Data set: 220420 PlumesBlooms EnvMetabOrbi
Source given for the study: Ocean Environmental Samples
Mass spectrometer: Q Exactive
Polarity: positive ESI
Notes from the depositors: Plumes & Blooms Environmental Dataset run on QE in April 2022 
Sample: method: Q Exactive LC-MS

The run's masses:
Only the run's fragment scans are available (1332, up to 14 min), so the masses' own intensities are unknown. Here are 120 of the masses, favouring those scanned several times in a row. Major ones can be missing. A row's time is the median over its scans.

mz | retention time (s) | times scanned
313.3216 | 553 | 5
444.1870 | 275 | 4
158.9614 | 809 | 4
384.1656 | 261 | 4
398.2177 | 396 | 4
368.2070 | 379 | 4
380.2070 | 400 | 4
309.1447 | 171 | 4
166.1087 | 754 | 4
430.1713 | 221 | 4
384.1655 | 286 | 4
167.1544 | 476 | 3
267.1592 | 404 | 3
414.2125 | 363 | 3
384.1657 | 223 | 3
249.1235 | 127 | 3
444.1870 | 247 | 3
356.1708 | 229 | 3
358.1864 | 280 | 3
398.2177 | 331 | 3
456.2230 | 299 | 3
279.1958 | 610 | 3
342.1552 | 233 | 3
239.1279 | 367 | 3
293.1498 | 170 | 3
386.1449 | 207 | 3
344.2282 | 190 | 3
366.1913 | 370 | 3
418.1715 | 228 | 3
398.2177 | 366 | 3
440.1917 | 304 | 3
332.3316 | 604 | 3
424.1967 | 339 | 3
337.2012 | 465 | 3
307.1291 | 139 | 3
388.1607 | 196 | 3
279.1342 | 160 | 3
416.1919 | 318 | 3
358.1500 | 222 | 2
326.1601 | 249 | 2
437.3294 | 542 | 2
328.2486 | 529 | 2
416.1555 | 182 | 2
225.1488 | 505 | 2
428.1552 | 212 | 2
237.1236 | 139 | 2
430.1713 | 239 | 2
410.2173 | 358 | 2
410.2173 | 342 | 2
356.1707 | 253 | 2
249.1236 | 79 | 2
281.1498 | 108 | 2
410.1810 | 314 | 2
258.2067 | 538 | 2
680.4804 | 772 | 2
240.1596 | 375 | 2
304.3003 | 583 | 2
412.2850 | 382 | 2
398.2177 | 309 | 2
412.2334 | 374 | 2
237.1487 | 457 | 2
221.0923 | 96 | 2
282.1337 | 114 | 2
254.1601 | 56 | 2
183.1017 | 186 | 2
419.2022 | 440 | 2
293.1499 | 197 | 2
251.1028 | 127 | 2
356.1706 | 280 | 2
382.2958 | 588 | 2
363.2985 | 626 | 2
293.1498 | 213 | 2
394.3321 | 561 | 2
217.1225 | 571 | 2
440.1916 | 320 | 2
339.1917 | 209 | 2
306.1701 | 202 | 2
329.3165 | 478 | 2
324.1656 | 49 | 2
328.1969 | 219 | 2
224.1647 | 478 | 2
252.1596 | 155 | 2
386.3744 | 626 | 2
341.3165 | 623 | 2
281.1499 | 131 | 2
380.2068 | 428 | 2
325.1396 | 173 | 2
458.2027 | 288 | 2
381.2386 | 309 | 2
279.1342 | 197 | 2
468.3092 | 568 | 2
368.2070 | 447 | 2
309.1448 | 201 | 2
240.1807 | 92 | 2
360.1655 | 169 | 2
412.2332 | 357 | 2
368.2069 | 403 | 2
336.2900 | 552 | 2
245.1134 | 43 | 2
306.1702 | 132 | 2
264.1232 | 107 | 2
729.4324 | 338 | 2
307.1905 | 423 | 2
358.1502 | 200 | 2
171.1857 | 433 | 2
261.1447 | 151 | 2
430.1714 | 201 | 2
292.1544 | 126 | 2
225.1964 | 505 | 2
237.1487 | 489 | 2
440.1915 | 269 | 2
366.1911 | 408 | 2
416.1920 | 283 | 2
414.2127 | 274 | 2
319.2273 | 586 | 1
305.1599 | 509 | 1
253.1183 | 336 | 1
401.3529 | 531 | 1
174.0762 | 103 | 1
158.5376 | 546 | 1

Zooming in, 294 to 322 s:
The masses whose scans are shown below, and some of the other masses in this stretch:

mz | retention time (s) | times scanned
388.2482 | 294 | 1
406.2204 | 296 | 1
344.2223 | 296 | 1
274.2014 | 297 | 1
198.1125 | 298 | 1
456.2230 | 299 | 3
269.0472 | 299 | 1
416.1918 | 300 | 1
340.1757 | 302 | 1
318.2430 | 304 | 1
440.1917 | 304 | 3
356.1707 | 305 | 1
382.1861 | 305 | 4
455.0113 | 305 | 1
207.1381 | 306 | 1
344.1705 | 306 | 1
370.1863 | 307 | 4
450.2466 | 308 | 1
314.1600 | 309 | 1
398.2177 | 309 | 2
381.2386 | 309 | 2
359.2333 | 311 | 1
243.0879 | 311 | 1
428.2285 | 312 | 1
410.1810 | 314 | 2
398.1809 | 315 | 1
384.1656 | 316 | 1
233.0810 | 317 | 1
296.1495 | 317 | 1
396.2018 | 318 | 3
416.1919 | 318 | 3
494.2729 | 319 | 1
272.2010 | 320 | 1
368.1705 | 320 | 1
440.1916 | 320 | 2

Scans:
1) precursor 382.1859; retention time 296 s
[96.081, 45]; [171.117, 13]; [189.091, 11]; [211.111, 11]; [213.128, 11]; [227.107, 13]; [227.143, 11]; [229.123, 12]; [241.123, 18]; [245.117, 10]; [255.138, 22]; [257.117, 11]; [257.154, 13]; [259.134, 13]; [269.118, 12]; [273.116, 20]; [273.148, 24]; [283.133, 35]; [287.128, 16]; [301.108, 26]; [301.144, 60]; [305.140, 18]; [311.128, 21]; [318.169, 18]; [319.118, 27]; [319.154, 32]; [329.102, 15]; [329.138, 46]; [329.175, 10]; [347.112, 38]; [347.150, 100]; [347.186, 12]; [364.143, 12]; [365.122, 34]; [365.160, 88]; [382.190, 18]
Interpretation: The ion is C19H28NO7+.
Annotated peaks: 171.117 = C13H15+; 189.091 = C12H13O2+ (C7H15NO5 lost); 213.128 = C15H17O+ (C4H11NO6 lost); 227.143 = C16H19O+ (C3H9NO6 lost); 229.123 = C15H17O2+ (C4H11NO5 lost); 241.123 = C16H17O2+; 245.117 = C15H17O3+ (C4H11NO4 lost); 255.138 = C17H19O2+; 257.117 = C16H17O3+; 257.154 = C17H21O2+ (C2H7NO5 lost); 259.134 = C16H19O3+ (C3H9NO4 lost); 269.118 = C17H17O3+; 283.133 = C18H19O3+; 287.128 = C17H19O4+; 301.108 = C17H17O5+; 301.144 = C18H21O4+; 305.140 = C17H21O5+ (C2H7NO2 lost); 311.128 = C19H19O4+; 318.169 = C18H24NO4+ (CH2O2 + H2O lost); 319.118 = C17H19O6+; 319.154 = C18H23O5+ (CH5NO2 lost); 329.138 = C19H21O5+ (2 H2O + NH3 lost); 347.150 = C19H23O6+ (H2O + NH3 lost); 365.160 = C19H25O7+ (NH3 lost); 382.190 = C19H28NO7+ (precursor)

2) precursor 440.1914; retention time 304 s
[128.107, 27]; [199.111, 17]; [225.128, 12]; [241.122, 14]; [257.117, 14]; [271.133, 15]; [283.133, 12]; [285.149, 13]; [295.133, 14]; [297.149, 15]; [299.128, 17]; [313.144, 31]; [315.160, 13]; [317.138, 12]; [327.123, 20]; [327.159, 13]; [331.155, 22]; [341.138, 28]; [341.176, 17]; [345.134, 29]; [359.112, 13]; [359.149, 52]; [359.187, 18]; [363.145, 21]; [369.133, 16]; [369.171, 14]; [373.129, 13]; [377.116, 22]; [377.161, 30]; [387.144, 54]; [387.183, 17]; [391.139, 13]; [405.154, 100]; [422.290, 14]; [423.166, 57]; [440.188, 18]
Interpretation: The ion is C21H30NO9+.
Annotated peaks: 199.111 = C14H15O+; 225.128 = C16H17O+; 241.122 = C16H17O2+ (C5H13NO7 lost); 257.117 = C16H17O3+ (C5H13NO6 lost); 271.133 = C17H19O3+ (C4H11NO6 lost); 283.133 = C18H19O3+; 285.149 = C18H21O3+ (C3H9NO6 lost); 295.133 = C19H19O3+; 297.149 = C19H21O3+; 299.128 = C18H19O4+; 313.144 = C19H21O4+; 315.160 = C19H23O4+ (C2H7NO5 lost); 317.138 = C18H21O5+ (C3H9NO4 lost); 327.123 = C19H19O5+; 327.159 = C20H23O4+; 331.155 = C19H23O5+ (C2H7NO4 lost); 341.138 = C20H21O5+; 345.134 = C19H21O6+; 359.112 = C19H19O7+; 359.149 = C20H23O6+; 363.145 = C19H23O7+ (C2H7NO2 lost); 369.133 = C21H21O6+; 373.129 = C20H21O7+; 387.144 = C21H23O7+ (2 H2O + NH3 lost); 391.139 = C20H23O8+; 405.154 = C21H25O8+ (H2O + NH3 lost); 423.166 = C21H27O9+ (NH3 lost); 440.188 = C21H30NO9+ (precursor)

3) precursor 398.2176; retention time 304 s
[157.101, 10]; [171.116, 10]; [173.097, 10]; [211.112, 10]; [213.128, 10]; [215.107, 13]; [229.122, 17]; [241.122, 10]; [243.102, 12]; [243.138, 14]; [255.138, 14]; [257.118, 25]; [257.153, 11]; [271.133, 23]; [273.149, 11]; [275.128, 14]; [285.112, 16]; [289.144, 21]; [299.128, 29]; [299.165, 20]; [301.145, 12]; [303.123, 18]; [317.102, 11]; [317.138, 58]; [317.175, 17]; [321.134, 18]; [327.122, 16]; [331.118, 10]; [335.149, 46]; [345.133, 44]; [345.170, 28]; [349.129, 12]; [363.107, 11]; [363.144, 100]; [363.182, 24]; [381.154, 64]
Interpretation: Likely formula C20H28O7 ([M+NH4]+, ion C20H32NO7+).
Annotated peaks: 157.101 = C12H13+; 171.116 = C13H15+; 173.097 = C12H13O+; 211.112 = C15H15O+; 213.128 = C15H17O+; 215.107 = C14H15O2+; 255.138 = C17H19O2+; 257.153 = C17H21O2+; 271.133 = C17H19O3+; 273.149 = C17H21O3+; 285.112 = C17H17O4+; 289.144 = C17H21O4+; 299.128 = C18H19O4+; 299.165 = C19H23O3+; 303.123 = C17H19O5+; 317.138 = C18H21O5+; 317.175 = C19H25O4+; 321.134 = C17H21O6+; 335.149 = C18H23O6+; 345.170 = C20H25O5+ (2 H2O + NH3 lost); 363.182 = C20H27O6+ (H2O + NH3 lost)

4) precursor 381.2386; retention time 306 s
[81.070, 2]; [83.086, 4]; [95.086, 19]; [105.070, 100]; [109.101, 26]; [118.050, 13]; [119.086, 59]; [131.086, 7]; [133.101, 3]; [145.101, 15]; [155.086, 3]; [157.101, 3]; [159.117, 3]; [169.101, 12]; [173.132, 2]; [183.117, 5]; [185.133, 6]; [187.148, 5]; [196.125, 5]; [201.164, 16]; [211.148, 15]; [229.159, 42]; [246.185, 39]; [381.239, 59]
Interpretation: Formula C20H32N2O5 ([M+H]+), rings plus double bonds: 6. No structure assigned.
Annotated peaks: 83.086 = C6H11+; 95.086 = C7H11+; 105.070 = C8H9+; 109.101 = C8H13+; 118.050 = C4H8NO3+; 119.086 = C9H11+; 131.086 = C10H11+; 145.101 = C11H13+; 169.101 = C13H13+; 183.117 = C14H15+; 185.133 = C14H17+ (C6H16N2O5 lost); 187.148 = C14H19+ (C6H14N2O5 lost); 201.164 = C15H21+ (C5H12N2O5 lost); 229.159 = C16H21O+ (C4H12N2O4 lost); 246.185 = C16H24NO+ (C4H9NO4 lost); 381.239 = C20H33N2O5+ (precursor)

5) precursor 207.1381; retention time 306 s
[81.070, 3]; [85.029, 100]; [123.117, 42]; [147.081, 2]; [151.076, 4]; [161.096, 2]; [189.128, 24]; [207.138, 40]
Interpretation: The ion is C13H19O2+.
Annotated peaks: 85.029 = C4H5O2+ (C9H14 lost); 123.117 = C9H15+ (C4H4O2 lost); 151.076 = C9H11O2+ (C4H8 lost); 189.128 = C13H17O+ (H2O lost); 207.138 = C13H19O2+ (precursor)

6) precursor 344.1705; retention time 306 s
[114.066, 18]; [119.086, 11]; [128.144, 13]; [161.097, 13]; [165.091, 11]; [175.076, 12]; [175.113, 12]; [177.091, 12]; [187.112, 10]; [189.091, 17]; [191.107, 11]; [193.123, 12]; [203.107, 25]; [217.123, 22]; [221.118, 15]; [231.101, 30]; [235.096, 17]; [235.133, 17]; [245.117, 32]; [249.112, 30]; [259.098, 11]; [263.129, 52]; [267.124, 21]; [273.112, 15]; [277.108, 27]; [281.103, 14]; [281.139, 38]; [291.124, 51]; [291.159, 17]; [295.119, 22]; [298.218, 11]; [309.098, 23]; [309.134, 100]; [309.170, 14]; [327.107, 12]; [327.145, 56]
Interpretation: The ion is C16H26NO7+.
Annotated peaks: 119.086 = C9H11+; 161.097 = C11H13O+ (C5H13NO6 lost); 165.091 = C10H13O2+ (C6H13NO5 lost); 175.076 = C11H11O2+; 175.113 = C12H15O+ (C4H11NO6 lost); 177.091 = C11H13O2+ (C5H13NO5 lost); 187.112 = C13H15O+; 189.091 = C12H13O2+; 191.107 = C12H15O2+ (C4H11NO5 lost); 193.123 = C12H17O2+ (C4H9NO5 lost); 203.107 = C13H15O2+; 217.123 = C14H17O2+; 221.118 = C13H17O3+ (C3H9NO4 lost); 231.101 = C14H15O3+; 235.096 = C13H15O4+; 235.133 = C14H19O3+ (C2H7NO4 lost); 245.117 = C15H17O3+; 249.112 = C14H17O4+; 259.098 = C15H15O4+; 263.129 = C15H19O4+; 267.124 = C14H19O5+ (C2H7NO2 lost); 273.112 = C16H17O4+; 277.108 = C15H17O5+; 281.103 = C14H17O6+; 281.139 = C15H21O5+ (CH5NO2 lost); 291.124 = C16H19O5+ (2 H2O + NH3 lost); 295.119 = C15H19O6+; 309.134 = C16H21O6+ (H2O + NH3 lost); 327.145 = C16H23O7+ (NH3 lost)

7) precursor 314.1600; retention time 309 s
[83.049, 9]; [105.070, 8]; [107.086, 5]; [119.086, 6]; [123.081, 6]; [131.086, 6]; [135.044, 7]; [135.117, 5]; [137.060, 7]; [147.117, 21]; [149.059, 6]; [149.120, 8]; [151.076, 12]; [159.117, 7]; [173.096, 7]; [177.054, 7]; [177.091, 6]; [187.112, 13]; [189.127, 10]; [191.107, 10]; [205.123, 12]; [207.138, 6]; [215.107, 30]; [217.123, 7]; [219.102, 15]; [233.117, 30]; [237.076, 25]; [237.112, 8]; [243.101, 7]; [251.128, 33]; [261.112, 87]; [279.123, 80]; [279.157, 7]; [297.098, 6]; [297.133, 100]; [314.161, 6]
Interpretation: Likely formula C15H20O6 ([M+NH4]+, ion C15H24NO6+).
Annotated peaks: 83.049 = C5H7O+; 105.070 = C8H9+; 107.086 = C8H11+; 119.086 = C9H11+ (C6H13NO6 lost); 123.081 = C8H11O+ (C7H13NO5 lost); 131.086 = C10H11+ (C5H13NO6 lost); 135.044 = C8H7O2+ (C7H17NO4 lost); 135.117 = C10H15+ (C5H9NO6 lost); 137.060 = C8H9O2+ (C7H15NO4 lost); 147.117 = C11H15+ (C4H9NO6 lost); 149.059 = C9H9O2+ (C6H15NO4 lost); 151.076 = C9H11O2+ (C6H13NO4 lost); 159.117 = C12H15+ (C3H9NO6 lost); 173.096 = C12H13O+; 177.091 = C11H13O2+ (C4H11NO4 lost); 187.112 = C13H15O+; 189.127 = C13H17O+ (C2H7NO5 lost); 191.107 = C12H15O2+ (C3H9NO4 lost); 205.123 = C13H17O2+ (C2H7NO4 lost); 207.138 = C13H19O2+ (C2H5NO4 lost); 215.107 = C14H15O2+; 217.123 = C14H17O2+; 219.102 = C13H15O3+; 233.117 = C14H17O3+; 237.076 = C12H13O5+; 237.112 = C13H17O4+ (C2H7NO2 lost); 243.101 = C15H15O3+; 251.128 = C14H19O4+ (CH5NO2 lost); 261.112 = C15H17O4+ (2 H2O + NH3 lost); 279.123 = C15H19O5+ (H2O + NH3 lost); 297.133 = C15H21O6+ (NH3 lost); 314.161 = C15H24NO6+ (precursor)

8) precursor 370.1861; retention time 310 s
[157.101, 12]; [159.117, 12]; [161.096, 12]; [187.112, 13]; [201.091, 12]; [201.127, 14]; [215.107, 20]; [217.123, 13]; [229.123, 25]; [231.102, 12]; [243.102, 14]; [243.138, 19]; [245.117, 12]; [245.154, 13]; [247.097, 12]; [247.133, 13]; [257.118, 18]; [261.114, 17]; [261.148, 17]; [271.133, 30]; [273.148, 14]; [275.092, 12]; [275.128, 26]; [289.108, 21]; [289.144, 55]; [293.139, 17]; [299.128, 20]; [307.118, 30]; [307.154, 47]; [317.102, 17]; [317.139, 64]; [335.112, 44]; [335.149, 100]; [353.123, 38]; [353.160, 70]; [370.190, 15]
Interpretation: Likely formula C18H24O7 ([M+NH4]+, ion C18H28NO7+).
Annotated peaks: 157.101 = C12H13+; 159.117 = C12H15+; 161.096 = C11H13O+; 187.112 = C13H15O+ (C5H13NO6 lost); 201.091 = C13H13O2+; 201.127 = C14H17O+ (C4H11NO6 lost); 217.123 = C14H17O2+ (C4H11NO5 lost); 229.123 = C15H17O2+; 243.102 = C15H15O3+; 243.138 = C16H19O2+; 245.117 = C15H17O3+; 245.154 = C16H21O2+ (C2H7NO5 lost); 247.133 = C15H19O3+ (C3H9NO4 lost); 257.118 = C16H17O3+; 261.148 = C16H21O3+ (C2H7NO4 lost); 271.133 = C17H19O3+; 273.148 = C17H21O3+; 275.092 = C15H15O5+; 275.128 = C16H19O4+; 289.108 = C16H17O5+; 289.144 = C17H21O4+; 293.139 = C16H21O5+ (C2H7NO2 lost); 299.128 = C18H19O4+; 307.118 = C16H19O6+; 307.154 = C17H23O5+ (CH5NO2 lost); 317.139 = C18H21O5+ (2 H2O + NH3 lost); 335.149 = C18H23O6+ (H2O + NH3 lost); 353.160 = C18H25O7+ (NH3 lost); 370.190 = C18H28NO7+ (precursor)

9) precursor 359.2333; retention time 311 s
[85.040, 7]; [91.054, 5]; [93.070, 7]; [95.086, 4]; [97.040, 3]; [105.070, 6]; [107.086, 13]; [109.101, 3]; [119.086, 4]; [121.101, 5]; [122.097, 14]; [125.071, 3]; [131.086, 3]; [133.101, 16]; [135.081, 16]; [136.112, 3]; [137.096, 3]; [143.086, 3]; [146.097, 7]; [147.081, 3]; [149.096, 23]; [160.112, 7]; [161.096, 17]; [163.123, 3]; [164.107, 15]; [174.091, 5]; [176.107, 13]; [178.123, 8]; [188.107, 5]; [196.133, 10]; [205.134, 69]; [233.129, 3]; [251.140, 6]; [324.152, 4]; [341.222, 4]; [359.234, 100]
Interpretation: The ion is C21H31N2O3+.
Annotated peaks: 85.040 = C3H5N2O+; 91.054 = C7H7+; 93.070 = C7H9+; 95.086 = C7H11+; 97.040 = C4H5N2O+; 105.070 = C8H9+; 107.086 = C8H11+; 119.086 = C9H11+; 121.101 = C9H13+; 122.097 = C8H12N+; 125.071 = C6H9N2O+; 133.101 = C10H13+; 135.081 = C9H11O+; 136.112 = C9H14N+; 137.096 = C9H13O+; 146.097 = C10H12N+; 147.081 = C10H11O+; 149.096 = C10H13O+; 160.112 = C11H14N+ (C10H17NO3 lost); 161.096 = C11H13O+ (C10H18N2O2 lost); 164.107 = C10H14NO+ (C11H17NO2 lost); 174.091 = C11H12NO+ (C10H19NO2 lost); 176.107 = C11H14NO+ (C10H17NO2 lost); 178.123 = C11H16NO+ (C10H15NO2 lost); 188.107 = C12H14NO+ (C9H17NO2 lost); 196.133 = C11H18NO2+ (C10H13NO lost); 205.134 = C12H17N2O+ (C9H14O2 lost); 233.129 = C13H17N2O2+ (C8H14O lost); 251.140 = C13H19N2O3+ (C8H12 lost); 341.222 = C21H29N2O2+ (H2O lost); 359.234 = C21H31N2O3+ (precursor)

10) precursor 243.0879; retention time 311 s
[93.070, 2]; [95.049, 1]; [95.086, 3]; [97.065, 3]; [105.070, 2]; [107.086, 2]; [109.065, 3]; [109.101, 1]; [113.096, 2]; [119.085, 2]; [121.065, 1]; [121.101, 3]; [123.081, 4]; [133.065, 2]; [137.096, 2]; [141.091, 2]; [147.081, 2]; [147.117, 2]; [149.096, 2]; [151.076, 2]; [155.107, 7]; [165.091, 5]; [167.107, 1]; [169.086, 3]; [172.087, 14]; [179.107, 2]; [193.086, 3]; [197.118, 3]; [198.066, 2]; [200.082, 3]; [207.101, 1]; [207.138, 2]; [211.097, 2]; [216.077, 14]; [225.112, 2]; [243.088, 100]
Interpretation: Likely lumichrome, Cc1cc2nc3[nH]c(=O)[nH]c(=O)c3nc2cc1C or a close isomer (C12H10N4O2, [M+H]+).

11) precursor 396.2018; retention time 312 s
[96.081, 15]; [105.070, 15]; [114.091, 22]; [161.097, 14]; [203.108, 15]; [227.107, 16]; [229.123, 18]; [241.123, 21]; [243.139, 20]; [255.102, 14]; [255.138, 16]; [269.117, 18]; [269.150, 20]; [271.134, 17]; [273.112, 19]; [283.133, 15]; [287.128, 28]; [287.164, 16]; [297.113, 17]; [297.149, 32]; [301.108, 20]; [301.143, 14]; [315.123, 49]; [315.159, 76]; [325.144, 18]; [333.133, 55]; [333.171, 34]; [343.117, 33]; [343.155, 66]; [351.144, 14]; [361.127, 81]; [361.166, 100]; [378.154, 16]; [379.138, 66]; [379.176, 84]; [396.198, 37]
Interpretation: The ion is C20H30NO7+.
Annotated peaks: 105.070 = C8H9+; 161.097 = C11H13O+; 203.108 = C13H15O2+ (C7H15NO5 lost); 229.123 = C15H17O2+ (C5H13NO5 lost); 243.139 = C16H19O2+ (C4H11NO5 lost); 255.138 = C17H19O2+; 269.117 = C17H17O3+; 271.134 = C17H19O3+; 283.133 = C18H19O3+; 287.128 = C17H19O4+; 287.164 = C18H23O3+ (C2H7NO4 lost); 297.113 = C18H17O4+; 297.149 = C19H21O3+; 301.108 = C17H17O5+; 301.143 = C18H21O4+; 315.123 = C18H19O5+; 315.159 = C19H23O4+; 325.144 = C20H21O4+; 333.133 = C18H21O6+; 333.171 = C19H25O5+ (CH5NO2 lost); 343.155 = C20H23O5+ (2 H2O + NH3 lost); 351.144 = C18H23O7+ (C2H7N lost); 361.166 = C20H25O6+ (H2O + NH3 lost); 379.176 = C20H27O7+ (NH3 lost); 396.198 = C20H30NO7+ (precursor)

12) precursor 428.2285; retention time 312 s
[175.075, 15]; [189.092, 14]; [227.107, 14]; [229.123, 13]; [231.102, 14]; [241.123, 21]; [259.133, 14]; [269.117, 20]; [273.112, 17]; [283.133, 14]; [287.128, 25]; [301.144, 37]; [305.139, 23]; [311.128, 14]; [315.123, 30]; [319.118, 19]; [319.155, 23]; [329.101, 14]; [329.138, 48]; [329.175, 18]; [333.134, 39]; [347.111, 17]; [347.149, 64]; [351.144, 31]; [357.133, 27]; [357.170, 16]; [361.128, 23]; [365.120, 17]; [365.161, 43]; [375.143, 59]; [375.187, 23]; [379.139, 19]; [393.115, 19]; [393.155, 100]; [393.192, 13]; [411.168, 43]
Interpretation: Likely formula C21H30O8 ([M+NH4]+, ion C21H34NO8+).

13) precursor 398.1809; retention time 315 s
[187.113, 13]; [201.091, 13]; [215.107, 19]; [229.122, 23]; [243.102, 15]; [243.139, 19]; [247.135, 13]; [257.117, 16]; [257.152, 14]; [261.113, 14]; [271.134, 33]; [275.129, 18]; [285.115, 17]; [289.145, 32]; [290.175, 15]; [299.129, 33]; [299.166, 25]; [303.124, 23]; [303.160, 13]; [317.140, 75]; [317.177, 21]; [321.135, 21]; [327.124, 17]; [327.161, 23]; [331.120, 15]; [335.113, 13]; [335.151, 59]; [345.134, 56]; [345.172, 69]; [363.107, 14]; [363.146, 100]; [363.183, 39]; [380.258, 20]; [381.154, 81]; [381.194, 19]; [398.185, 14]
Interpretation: Likely formula C19H24O8 ([M+NH4]+, ion C19H28NO8+).

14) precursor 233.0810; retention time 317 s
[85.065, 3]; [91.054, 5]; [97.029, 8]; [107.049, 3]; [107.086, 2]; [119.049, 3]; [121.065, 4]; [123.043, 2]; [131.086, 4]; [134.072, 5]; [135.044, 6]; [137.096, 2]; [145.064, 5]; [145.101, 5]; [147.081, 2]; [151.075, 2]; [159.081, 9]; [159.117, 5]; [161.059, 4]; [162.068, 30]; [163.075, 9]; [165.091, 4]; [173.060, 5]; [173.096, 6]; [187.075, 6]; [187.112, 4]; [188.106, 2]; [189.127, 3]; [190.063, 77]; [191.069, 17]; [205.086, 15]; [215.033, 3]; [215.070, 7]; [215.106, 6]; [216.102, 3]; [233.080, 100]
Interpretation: The ion is C13H13O4+.
Annotated peaks: 85.065 = C5H9O+ (C8H4O3 lost); 91.054 = C7H7+ (C6H6O4 lost); 97.029 = C5H5O2+ (C8H8O2 lost); 121.065 = C8H9O+ (C5H4O3 lost); 131.086 = C10H11+ (C3H2O4 lost); 135.044 = C8H7O2+ (C5H6O2 lost); 145.064 = C10H9O+ (C3H4O3 lost); 145.101 = C11H13+ (C2O4 lost); 159.081 = C11H11O+ (C2H2O3 lost); 161.059 = C10H9O2+ (C3H4O2 lost); 162.068 = C10H10O2+•; 163.075 = C10H11O2+ (C3H2O2 lost); 173.060 = C11H9O2+ (C2H4O2 lost); 187.075 = C12H11O2+ (CH2O2 lost); 190.063 = C11H10O3+•; 205.086 = C12H13O3+ (CO lost); 215.070 = C13H11O3+ (H2O lost); 233.080 = C13H13O4+ (precursor)

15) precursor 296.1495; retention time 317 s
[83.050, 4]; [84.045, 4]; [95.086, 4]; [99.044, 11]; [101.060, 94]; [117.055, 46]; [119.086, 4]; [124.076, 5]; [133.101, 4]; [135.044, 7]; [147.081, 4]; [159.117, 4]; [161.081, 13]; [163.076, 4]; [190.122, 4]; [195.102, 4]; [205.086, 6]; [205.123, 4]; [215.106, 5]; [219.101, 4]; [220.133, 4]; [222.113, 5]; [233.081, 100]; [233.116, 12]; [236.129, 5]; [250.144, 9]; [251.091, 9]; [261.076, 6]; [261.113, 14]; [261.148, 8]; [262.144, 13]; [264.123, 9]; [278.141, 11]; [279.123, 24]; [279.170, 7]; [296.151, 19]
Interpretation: The ion is C15H22NO5+.
Annotated peaks: 99.044 = C5H7O2+ (C10H15NO3 lost); 101.060 = C5H9O2+ (C10H13NO3 lost); 117.055 = C5H9O3+ (C10H13NO2 lost); 119.086 = C9H11+ (C6H11NO5 lost); 133.101 = C10H13+ (C5H9NO5 lost); 135.044 = C8H7O2+ (C7H15NO3 lost); 147.081 = C10H11O+ (C5H11NO4 lost); 161.081 = C7H13O4+ (C8H9NO lost); 163.076 = C10H11O2+ (C5H11NO3 lost); 195.102 = C11H15O3+ (C4H7NO2 lost); 205.086 = C12H13O3+ (C3H9NO2 lost); 215.106 = C14H15O2+; 222.113 = C12H16NO3+ (C3H6O2 lost); 233.081 = C13H13O4+; 236.129 = C13H18NO3+ (C2H4O2 lost); 250.144 = C14H20NO3+ (CH2O2 lost); 251.091 = C13H15O5+ (C2H7N lost); 261.113 = C15H17O4+ (H2O + NH3 lost); 264.123 = C14H18NO4+ (CH4O lost); 279.123 = C15H19O5+ (NH3 lost); 296.151 = C15H22NO5+ (precursor)

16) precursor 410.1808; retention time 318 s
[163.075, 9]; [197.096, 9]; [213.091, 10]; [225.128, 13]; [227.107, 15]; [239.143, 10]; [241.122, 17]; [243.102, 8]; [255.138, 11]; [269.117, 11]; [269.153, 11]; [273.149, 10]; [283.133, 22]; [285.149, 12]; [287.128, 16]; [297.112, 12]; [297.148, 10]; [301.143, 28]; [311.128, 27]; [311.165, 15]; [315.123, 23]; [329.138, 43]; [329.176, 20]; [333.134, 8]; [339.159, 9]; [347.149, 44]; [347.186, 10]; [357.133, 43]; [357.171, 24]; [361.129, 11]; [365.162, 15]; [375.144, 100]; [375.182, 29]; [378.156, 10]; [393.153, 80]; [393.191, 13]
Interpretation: Likely formula C20H24O8 ([M+NH4]+, ion C20H28NO8+).
Annotated peaks: 163.075 = C10H11O2+; 197.096 = C14H13O+; 213.091 = C14H13O2+ (C6H15NO6 lost); 225.128 = C16H17O+ (C4H11NO7 lost); 227.107 = C15H15O2+ (C5H13NO6 lost); 239.143 = C17H19O+ (C3H9NO7 lost); 243.102 = C15H15O3+ (C5H13NO5 lost); 255.138 = C17H19O2+ (C3H9NO6 lost); 269.117 = C17H17O3+; 269.153 = C18H21O2+ (C2H7NO6 lost); 273.149 = C17H21O3+ (C3H7NO5 lost); 283.133 = C18H19O3+; 285.149 = C18H21O3+ (C2H7NO5 lost); 287.128 = C17H19O4+ (C3H9NO4 lost); 297.112 = C18H17O4+; 297.148 = C19H21O3+; 301.143 = C18H21O4+ (C2H7NO4 lost); 311.128 = C19H19O4+; 315.123 = C18H19O5+; 329.138 = C19H21O5+; 333.134 = C18H21O6+ (C2H7NO2 lost); 347.149 = C19H23O6+ (CH5NO2 lost); 357.133 = C20H21O6+ (2 H2O + NH3 lost); 361.129 = C19H21O7+; 375.144 = C20H23O7+ (H2O + NH3 lost); 378.156 = C19H24NO7+ (CH4O lost)

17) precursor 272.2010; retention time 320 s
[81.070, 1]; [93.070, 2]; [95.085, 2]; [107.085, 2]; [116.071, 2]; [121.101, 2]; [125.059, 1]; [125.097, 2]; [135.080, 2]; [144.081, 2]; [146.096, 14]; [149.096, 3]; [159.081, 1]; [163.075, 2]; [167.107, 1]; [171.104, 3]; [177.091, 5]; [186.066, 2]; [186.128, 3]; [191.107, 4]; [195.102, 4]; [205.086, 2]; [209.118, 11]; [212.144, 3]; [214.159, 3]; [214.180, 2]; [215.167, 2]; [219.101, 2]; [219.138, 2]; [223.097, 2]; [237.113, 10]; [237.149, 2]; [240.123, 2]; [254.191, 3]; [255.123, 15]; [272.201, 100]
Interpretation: Losses from the precursor: H2O to 254.191. By mass alone: 149.096 C10H13O+, 146.096 C10H12N+, 144.081 C10H10N+, 135.080 C9H11O+, 125.097 C8H13O+, 121.101 C9H13+, 107.085 C8H11+, 95.085 C7H11+, 93.070 C7H9+, 81.070 C6H9+.

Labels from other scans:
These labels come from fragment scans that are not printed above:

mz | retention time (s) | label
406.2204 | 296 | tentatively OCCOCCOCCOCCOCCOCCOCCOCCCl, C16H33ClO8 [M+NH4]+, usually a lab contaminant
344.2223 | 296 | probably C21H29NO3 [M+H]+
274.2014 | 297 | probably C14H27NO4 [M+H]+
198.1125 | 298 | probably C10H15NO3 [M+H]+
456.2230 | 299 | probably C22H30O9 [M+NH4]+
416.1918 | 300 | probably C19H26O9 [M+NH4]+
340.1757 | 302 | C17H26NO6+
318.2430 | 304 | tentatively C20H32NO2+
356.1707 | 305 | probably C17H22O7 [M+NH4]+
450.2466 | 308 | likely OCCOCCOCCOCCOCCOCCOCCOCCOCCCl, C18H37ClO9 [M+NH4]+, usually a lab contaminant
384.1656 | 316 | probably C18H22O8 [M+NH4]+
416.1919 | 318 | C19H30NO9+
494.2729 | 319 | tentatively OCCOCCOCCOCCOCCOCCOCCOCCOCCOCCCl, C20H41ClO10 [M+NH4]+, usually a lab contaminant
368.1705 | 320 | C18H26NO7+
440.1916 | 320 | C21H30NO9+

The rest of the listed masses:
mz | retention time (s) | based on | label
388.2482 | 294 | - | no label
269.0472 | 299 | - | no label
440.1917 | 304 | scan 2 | C21H30NO9+
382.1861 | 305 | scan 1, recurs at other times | C19H28NO7+ (perhaps background, or a peak's tail)
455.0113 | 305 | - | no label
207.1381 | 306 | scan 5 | C13H19O2+
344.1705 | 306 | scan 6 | C16H26NO7+
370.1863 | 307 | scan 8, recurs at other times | probably C18H24O7 [M+NH4]+ (perhaps background, or a peak's tail)
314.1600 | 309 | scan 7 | probably C15H20O6 [M+NH4]+
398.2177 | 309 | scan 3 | probably C20H28O7 [M+NH4]+
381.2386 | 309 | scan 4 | probably C20H32N2O5 [M+H]+
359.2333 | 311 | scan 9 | C21H31N2O3+
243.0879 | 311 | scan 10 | likely lumichrome or an isomer, C12H10N4O2 [M+H]+
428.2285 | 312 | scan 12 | probably C21H30O8 [M+NH4]+
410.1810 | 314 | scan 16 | probably C20H24O8 [M+NH4]+
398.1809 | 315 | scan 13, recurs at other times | probably C19H24O8 [M+NH4]+ (perhaps background, or a peak's tail)
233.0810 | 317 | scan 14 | C13H13O4+
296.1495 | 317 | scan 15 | C15H22NO5+
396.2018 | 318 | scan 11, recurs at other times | C20H30NO7+ (perhaps background, or a peak's tail)
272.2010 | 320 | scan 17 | no label